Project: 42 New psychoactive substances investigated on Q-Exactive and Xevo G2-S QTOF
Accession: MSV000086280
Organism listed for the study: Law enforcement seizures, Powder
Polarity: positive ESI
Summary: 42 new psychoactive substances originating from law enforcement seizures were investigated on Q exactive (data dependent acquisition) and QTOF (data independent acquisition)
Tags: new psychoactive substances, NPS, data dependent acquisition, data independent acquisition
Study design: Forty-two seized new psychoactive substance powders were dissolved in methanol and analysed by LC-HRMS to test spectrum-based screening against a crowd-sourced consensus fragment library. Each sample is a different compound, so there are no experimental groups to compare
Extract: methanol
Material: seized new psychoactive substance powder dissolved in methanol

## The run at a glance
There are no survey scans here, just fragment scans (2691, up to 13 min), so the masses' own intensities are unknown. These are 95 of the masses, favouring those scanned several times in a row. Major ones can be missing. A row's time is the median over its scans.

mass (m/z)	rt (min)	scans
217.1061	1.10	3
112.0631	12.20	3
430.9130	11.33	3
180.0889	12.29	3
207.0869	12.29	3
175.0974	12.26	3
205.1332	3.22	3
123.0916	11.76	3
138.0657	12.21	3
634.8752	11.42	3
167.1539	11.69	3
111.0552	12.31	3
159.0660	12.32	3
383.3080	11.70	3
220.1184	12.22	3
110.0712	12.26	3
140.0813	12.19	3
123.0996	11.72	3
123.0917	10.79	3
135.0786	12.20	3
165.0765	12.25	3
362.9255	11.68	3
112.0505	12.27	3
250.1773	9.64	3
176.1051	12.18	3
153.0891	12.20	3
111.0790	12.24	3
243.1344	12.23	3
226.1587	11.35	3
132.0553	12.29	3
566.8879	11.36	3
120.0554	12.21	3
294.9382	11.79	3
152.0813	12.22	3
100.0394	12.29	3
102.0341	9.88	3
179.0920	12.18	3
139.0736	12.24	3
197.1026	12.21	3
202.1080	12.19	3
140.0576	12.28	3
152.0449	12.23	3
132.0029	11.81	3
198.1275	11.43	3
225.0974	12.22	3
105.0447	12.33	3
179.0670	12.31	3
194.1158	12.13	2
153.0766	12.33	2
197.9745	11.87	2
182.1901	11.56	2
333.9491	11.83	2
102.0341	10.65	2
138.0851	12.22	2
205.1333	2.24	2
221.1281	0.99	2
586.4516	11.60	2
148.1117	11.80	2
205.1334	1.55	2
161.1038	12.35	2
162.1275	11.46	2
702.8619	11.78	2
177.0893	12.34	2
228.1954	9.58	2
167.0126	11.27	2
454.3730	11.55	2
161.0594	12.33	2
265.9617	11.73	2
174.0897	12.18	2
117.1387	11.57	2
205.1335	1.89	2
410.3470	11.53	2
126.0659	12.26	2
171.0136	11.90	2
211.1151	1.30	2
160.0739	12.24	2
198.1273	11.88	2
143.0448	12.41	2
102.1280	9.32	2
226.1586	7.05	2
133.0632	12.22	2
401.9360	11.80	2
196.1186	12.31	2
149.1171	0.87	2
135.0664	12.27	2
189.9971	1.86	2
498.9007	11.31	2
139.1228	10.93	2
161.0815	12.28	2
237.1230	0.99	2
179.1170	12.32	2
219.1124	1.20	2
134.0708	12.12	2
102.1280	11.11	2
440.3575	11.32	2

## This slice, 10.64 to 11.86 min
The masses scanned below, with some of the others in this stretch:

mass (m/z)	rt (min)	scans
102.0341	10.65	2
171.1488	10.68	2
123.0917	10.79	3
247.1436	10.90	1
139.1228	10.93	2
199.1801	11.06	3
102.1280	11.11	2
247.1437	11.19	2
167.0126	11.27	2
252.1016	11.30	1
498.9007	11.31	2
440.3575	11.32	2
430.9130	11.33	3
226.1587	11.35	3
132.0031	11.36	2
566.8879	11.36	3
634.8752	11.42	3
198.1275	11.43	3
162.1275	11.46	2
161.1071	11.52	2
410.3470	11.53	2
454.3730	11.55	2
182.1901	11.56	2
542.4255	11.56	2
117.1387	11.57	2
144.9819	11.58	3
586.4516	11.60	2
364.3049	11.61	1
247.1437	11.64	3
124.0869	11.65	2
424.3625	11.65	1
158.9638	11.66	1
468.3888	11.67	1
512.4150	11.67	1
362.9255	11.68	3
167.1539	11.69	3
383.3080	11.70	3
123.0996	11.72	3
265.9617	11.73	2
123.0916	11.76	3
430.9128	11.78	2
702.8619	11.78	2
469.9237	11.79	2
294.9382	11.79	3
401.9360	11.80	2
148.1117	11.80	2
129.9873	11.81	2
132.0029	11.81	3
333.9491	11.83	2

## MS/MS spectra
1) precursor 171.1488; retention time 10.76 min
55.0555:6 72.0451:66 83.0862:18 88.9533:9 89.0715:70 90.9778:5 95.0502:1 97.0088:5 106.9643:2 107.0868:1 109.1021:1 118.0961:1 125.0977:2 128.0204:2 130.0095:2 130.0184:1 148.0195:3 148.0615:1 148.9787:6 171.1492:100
C9H19N2O+; most likely C9H18N2O as [M+H]+. No structure assigned. (p = 0.92).
Possible structures for C9H18N2O [M+H]+ (probability):
- 0.50 3-Cyclohexyl-1,1-dimethylurea, CN(C)C(=O)NC1CCCCC1
- 0.50 other
Peaks:
- 55.0555 C4H7+
- 72.0451 C3H6NO+ loss of C6H13N
- 83.0862 C6H11+ loss of C3H8N2O
- 89.0715 C3H9N2O+ loss of C6H10
- 171.1492 C9H19N2O+ (precursor)

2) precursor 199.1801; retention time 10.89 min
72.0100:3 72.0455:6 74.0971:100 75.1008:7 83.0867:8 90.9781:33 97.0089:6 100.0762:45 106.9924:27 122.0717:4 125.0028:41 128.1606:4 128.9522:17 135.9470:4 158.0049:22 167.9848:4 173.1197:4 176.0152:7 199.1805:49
C11H23N2O+; most likely C11H22N2O as [M+H]+. No structure assigned. (p = 0.92). Class: Organic carbonic acids and derivatives.
Possible structures for C11H22N2O [M+H]+ (probability):
- 0.36 3-cyclohexyl-1,1-diethylurea, CCN(CC)C(=O)NC1CCCCC1
- 0.64 other
Peaks:
- 72.0455 C3H6NO+
- 74.0971 C4H12N+
- 83.0867 C6H11+
- 100.0762 C5H10NO+ loss of C6H13N
- 199.1805 C11H23N2O+ (precursor)

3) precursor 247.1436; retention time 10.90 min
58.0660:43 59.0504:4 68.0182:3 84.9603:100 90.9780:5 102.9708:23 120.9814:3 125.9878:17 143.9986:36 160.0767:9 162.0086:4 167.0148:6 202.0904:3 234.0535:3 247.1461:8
Ion formula probably C14H19N2O2+. Some main peaks are unassigned, so the spectrum may be mixed.

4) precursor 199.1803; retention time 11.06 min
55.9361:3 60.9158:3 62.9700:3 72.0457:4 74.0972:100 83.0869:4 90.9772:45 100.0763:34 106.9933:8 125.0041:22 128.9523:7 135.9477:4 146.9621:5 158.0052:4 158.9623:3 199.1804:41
C11H23N2O+; most likely C11H22N2O as [M+H]+. No structure assigned. (p = 0.92).
Possible structures for C11H22N2O [M+H]+ (probability):
- 0.36 3-cyclohexyl-1,1-diethylurea, CCN(CC)C(=O)NC1CCCCC1
- 0.64 other
Peaks:
- 74.0972 C4H12N+
- 100.0763 C5H10NO+ loss of C6H13N
- 199.1804 C11H23N2O+ (precursor)

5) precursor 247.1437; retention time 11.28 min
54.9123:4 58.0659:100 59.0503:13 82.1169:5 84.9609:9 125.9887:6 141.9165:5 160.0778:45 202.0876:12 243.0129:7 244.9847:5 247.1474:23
Ion formula C14H19N2O2+; adduct and structure open. (p = 0.98).
Peaks:
- 58.0659 C3H8N+
- 59.0503 C3H7O+
- 160.0778 C10H10NO+ loss of C4H9NO
- 202.0876 C12H12NO2+ loss of C2H7N
- 247.1474 C14H19N2O2+ (precursor)

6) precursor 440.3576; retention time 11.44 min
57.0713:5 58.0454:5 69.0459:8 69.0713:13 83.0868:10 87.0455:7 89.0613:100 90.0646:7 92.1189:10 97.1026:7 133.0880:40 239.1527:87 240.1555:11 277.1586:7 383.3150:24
Ion formula C22H50NO7+; adduct and structure open. (p = 0.96).
Peaks:
- 57.0713 C4H9+
- 69.0713 C5H9+
- 83.0868 C6H11+
- 87.0455 C4H7O2+
- 89.0613 C4H9O2+
- 97.1026 C7H13+

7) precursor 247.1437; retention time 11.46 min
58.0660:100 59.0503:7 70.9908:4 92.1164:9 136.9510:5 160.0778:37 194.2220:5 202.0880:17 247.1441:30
Ion formula C14H19N2O2+; adduct and structure open. (p = 0.98).
Peaks:
- 58.0660 C3H8N+
- 59.0503 C3H7O+
- 160.0778 C10H10NO+ loss of C4H9NO
- 202.0880 C12H12NO2+ loss of C2H7N
- 247.1441 C14H19N2O2+ (precursor)

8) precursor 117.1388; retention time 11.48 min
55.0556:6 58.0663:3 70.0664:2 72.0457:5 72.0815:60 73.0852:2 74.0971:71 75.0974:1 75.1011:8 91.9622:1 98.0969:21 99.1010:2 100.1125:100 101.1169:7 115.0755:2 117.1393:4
C6H17N2+; most likely C6H16N2 as [M+H]+. No structure assigned. (p = 0.95). Class: Organonitrogen compounds.
Possible structures for C6H16N2 [M+H]+ (probability):
- 0.13 N',N'-diethylethane-1,2-diamine, CCN(CC)CCN
- 0.87 other
Peaks:
- 55.0556 C4H7+
- 72.0815 C4H10N+ loss of C2H7N
- 74.0971 C4H12N+ loss of C2H5N
- 100.1125 C6H14N+ loss of NH3
- 117.1393 C6H17N2+ (precursor)

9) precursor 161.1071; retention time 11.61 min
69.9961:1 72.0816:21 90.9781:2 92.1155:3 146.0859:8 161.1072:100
Ion formula C10H13N2+; adduct and structure open. (p = 0.91).
Peaks:
- 72.0816 C4H10N+ loss of C6H3N
- 161.1072 C10H13N2+ (precursor)

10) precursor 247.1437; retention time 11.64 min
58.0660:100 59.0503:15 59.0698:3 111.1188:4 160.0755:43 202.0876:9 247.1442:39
Ion formula C14H19N2O2+; adduct and structure open. (p = 0.98). Class: Indoles and derivatives.
Peaks:
- 58.0660 C3H8N+
- 59.0503 C3H7O+
- 111.1188 C8H15+
- 160.0755 C10H10NO+ loss of C4H9NO
- 202.0876 C12H12NO2+ loss of C2H7N
- 247.1442 C14H19N2O2+ (precursor)

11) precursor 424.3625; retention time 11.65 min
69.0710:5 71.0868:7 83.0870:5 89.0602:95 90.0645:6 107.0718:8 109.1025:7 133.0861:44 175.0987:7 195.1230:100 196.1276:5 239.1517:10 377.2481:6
[M+NH4]+ of C22H46O6; a weak lead is Laureth-5, CCCCCCCCCCCCOCCOCCOCCOCCOCCO or something close to it. (p = 0.60). Class: Organooxygen compounds.
Possible structures for C22H46O6 [M+NH4]+ (probability):
- 0.37 Laureth-5, CCCCCCCCCCCCOCCOCCOCCOCCOCCO
- 0.16 CCCCCCCCCCC(C)OCCOCCOCCOCCOCCO
- 0.47 other
Peaks:
- 69.0710 C5H9+
- 71.0868 C5H11+
- 83.0870 C6H11+
- 107.0718 C4H11O3+
- 109.1025 C8H13+
- 175.0987 C8H15O4+
- 195.1230 C8H19O5+
- 239.1517 C10H23O6+

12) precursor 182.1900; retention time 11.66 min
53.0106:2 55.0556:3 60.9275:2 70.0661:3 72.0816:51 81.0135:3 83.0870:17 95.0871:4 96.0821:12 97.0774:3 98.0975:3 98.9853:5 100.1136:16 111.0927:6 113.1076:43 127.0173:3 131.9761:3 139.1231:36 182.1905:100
Tentatively Dicyclohexylamine, C1CCC(NC2CCCCC2)CC1 (C12H23N, [M+H]+). (p = 0.63).
Possible structures for C12H23N [M+H]+ (probability):
- 0.63 Dicyclohexylamine, C1CCC(NC2CCCCC2)CC1
- 0.09 N-hex-5-enylcyclohexanamine, C=CCCCCNC1CCCCC1
- 0.28 other
Peaks:
- 55.0556 C4H7+
- 70.0661 C4H8N+
- 72.0816 C4H10N+
- 83.0870 C6H11+ loss of C6H13N
- 95.0871 C7H11+ loss of C5H13N
- 96.0821 C6H10N+ loss of C6H14
- 98.0975 C6H12N+ loss of C6H12
- 100.1136 C6H14N+ loss of C6H10
- 182.1905 C12H24N+ (precursor)

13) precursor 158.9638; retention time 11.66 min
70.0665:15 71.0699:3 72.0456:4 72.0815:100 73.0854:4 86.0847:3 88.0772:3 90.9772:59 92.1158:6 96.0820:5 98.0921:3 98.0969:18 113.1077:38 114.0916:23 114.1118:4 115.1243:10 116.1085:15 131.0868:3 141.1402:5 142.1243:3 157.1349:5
No formula scored well. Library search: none.

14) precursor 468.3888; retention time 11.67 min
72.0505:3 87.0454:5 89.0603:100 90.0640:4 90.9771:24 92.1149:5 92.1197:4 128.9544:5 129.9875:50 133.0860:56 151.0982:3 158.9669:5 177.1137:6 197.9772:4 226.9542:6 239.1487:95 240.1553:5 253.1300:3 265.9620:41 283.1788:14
Ion formula probably C24H54NO7+. (p = 0.58).
Possible structures for C24H50O7 [M+NH4]+ (probability):
- 0.21 Hexaethylene glycol monododecyl ether, CCCCCCCCCCCCOCCOCCOCCOCCOCCOCCO
- 0.06 CCCCCCCCCCC(C)OCCOCCOCCOCCOCCOCCO (in silico)
- 0.03 CCCCCCCC(CCCC)OCCOCCOCCOCCOCCOCCO
- 0.70 other
Peaks:
- 87.0454 C4H7O2+
- 239.1487 C10H23O6+
- 283.1788 C12H27O7+

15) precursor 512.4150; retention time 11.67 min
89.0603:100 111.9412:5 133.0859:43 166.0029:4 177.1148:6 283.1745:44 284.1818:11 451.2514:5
C26H58NO8+; most likely C26H54O8 as [M+NH4]+. No structure assigned. (p = 0.82).
Possible structures for C26H54O8 [M+NH4]+ (probability):
- 0.05 CCCCCCCCCCCCC(O)COCCOCCOCCOCCOCCOCCO
- 0.05 Dodecylheptaglycol, CCCCCCCCCCCCOCCOCCOCCOCCOCCOCCOCCO
- 0.90 other
Peaks:
- 89.0603 C4H9O2+
- 133.0859 C6H13O3+
- 283.1745 C12H27O7+

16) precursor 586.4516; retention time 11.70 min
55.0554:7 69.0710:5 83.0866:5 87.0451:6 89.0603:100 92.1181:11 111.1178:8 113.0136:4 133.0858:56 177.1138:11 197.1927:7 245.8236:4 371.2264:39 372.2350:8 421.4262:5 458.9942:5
C29H64NO10+; most likely C29H60O10 as [M+NH4]+. No structure assigned. (p = 0.92). Class: Organooxygen compounds.
Possible structures for C29H60O10 [M+NH4]+ (probability):
- 0.13 CCCCCCCCCCCOCCOCCOCCOCCOCCOCCOCCOCCOCCO
- 0.87 other
Peaks:
- 55.0554 C4H7+
- 69.0710 C5H9+
- 83.0866 C6H11+
- 87.0451 C4H7O2+
- 89.0603 C4H9O2+
- 111.1178 C8H15+
- 133.0858 C6H13O3+
- 177.1138 C8H17O4+
- 371.2264 C16H35O9+

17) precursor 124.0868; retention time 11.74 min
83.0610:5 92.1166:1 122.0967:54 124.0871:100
Ion formula C6H10N3+; adduct and structure open. A better scan would help confirm this.

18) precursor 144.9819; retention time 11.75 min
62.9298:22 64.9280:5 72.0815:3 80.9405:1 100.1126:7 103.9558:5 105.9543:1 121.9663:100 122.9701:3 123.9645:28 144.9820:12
Reads as inorganic or metal-containing ion. (p = 0.80)

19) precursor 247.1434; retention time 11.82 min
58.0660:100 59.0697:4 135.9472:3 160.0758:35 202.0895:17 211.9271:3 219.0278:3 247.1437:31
Ion formula C14H19N2O2+; adduct and structure open. (p = 0.98). Class: Indoles and derivatives.
Peaks:
- 58.0660 C3H8N+
- 160.0758 C10H10NO+ loss of C4H9NO
- 247.1437 C14H19N2O2+ (precursor)

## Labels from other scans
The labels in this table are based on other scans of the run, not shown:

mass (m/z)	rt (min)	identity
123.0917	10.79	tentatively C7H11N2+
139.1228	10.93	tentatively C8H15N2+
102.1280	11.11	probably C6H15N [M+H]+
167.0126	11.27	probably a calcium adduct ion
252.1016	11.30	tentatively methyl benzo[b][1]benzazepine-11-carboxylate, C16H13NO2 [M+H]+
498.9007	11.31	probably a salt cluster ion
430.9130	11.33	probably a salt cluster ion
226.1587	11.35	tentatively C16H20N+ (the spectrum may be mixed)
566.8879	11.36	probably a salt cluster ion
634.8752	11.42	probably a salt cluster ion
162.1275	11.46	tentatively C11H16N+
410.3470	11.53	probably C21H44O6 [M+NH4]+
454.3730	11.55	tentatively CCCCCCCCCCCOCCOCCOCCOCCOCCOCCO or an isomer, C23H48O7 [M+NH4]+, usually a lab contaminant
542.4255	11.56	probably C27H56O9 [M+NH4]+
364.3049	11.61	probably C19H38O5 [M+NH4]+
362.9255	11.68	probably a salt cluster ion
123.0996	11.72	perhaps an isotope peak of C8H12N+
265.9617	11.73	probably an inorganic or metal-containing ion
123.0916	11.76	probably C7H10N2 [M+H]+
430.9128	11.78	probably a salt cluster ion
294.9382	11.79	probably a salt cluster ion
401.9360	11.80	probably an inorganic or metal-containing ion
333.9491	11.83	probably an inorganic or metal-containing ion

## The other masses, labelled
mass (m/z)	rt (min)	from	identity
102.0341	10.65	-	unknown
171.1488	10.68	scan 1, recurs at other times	probably C9H18N2O [M+H]+ (perhaps background, or a peak's tail)
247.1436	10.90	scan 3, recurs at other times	tentatively C14H19N2O2+ (the spectrum may be mixed) (perhaps background, or a peak's tail)
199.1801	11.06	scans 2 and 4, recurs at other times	probably C11H22N2O [M+H]+ (perhaps background, or a peak's tail)
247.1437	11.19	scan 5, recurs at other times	C14H19N2O2+ (perhaps background, or a peak's tail)
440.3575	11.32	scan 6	C22H50NO7+
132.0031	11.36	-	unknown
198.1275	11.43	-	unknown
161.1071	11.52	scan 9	C10H13N2+
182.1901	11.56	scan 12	tentatively Dicyclohexylamine, C12H23N [M+H]+, usually a lab contaminant
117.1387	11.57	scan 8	probably C6H16N2 [M+H]+
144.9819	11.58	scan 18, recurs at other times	probably an inorganic or metal-containing ion (perhaps background, or a peak's tail)
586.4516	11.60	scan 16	probably C29H60O10 [M+NH4]+
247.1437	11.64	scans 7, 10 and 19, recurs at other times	C14H19N2O2+ (perhaps background, or a peak's tail)
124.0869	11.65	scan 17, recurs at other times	probably C6H10N3+ (perhaps background, or a peak's tail)
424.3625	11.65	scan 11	tentatively Laureth-5 or an isomer, C22H46O6 [M+NH4]+, usually a lab contaminant
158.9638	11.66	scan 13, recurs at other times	unknown (perhaps background, or a peak's tail)
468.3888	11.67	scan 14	tentatively C24H54NO7+
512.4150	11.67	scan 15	probably C26H54O8 [M+NH4]+
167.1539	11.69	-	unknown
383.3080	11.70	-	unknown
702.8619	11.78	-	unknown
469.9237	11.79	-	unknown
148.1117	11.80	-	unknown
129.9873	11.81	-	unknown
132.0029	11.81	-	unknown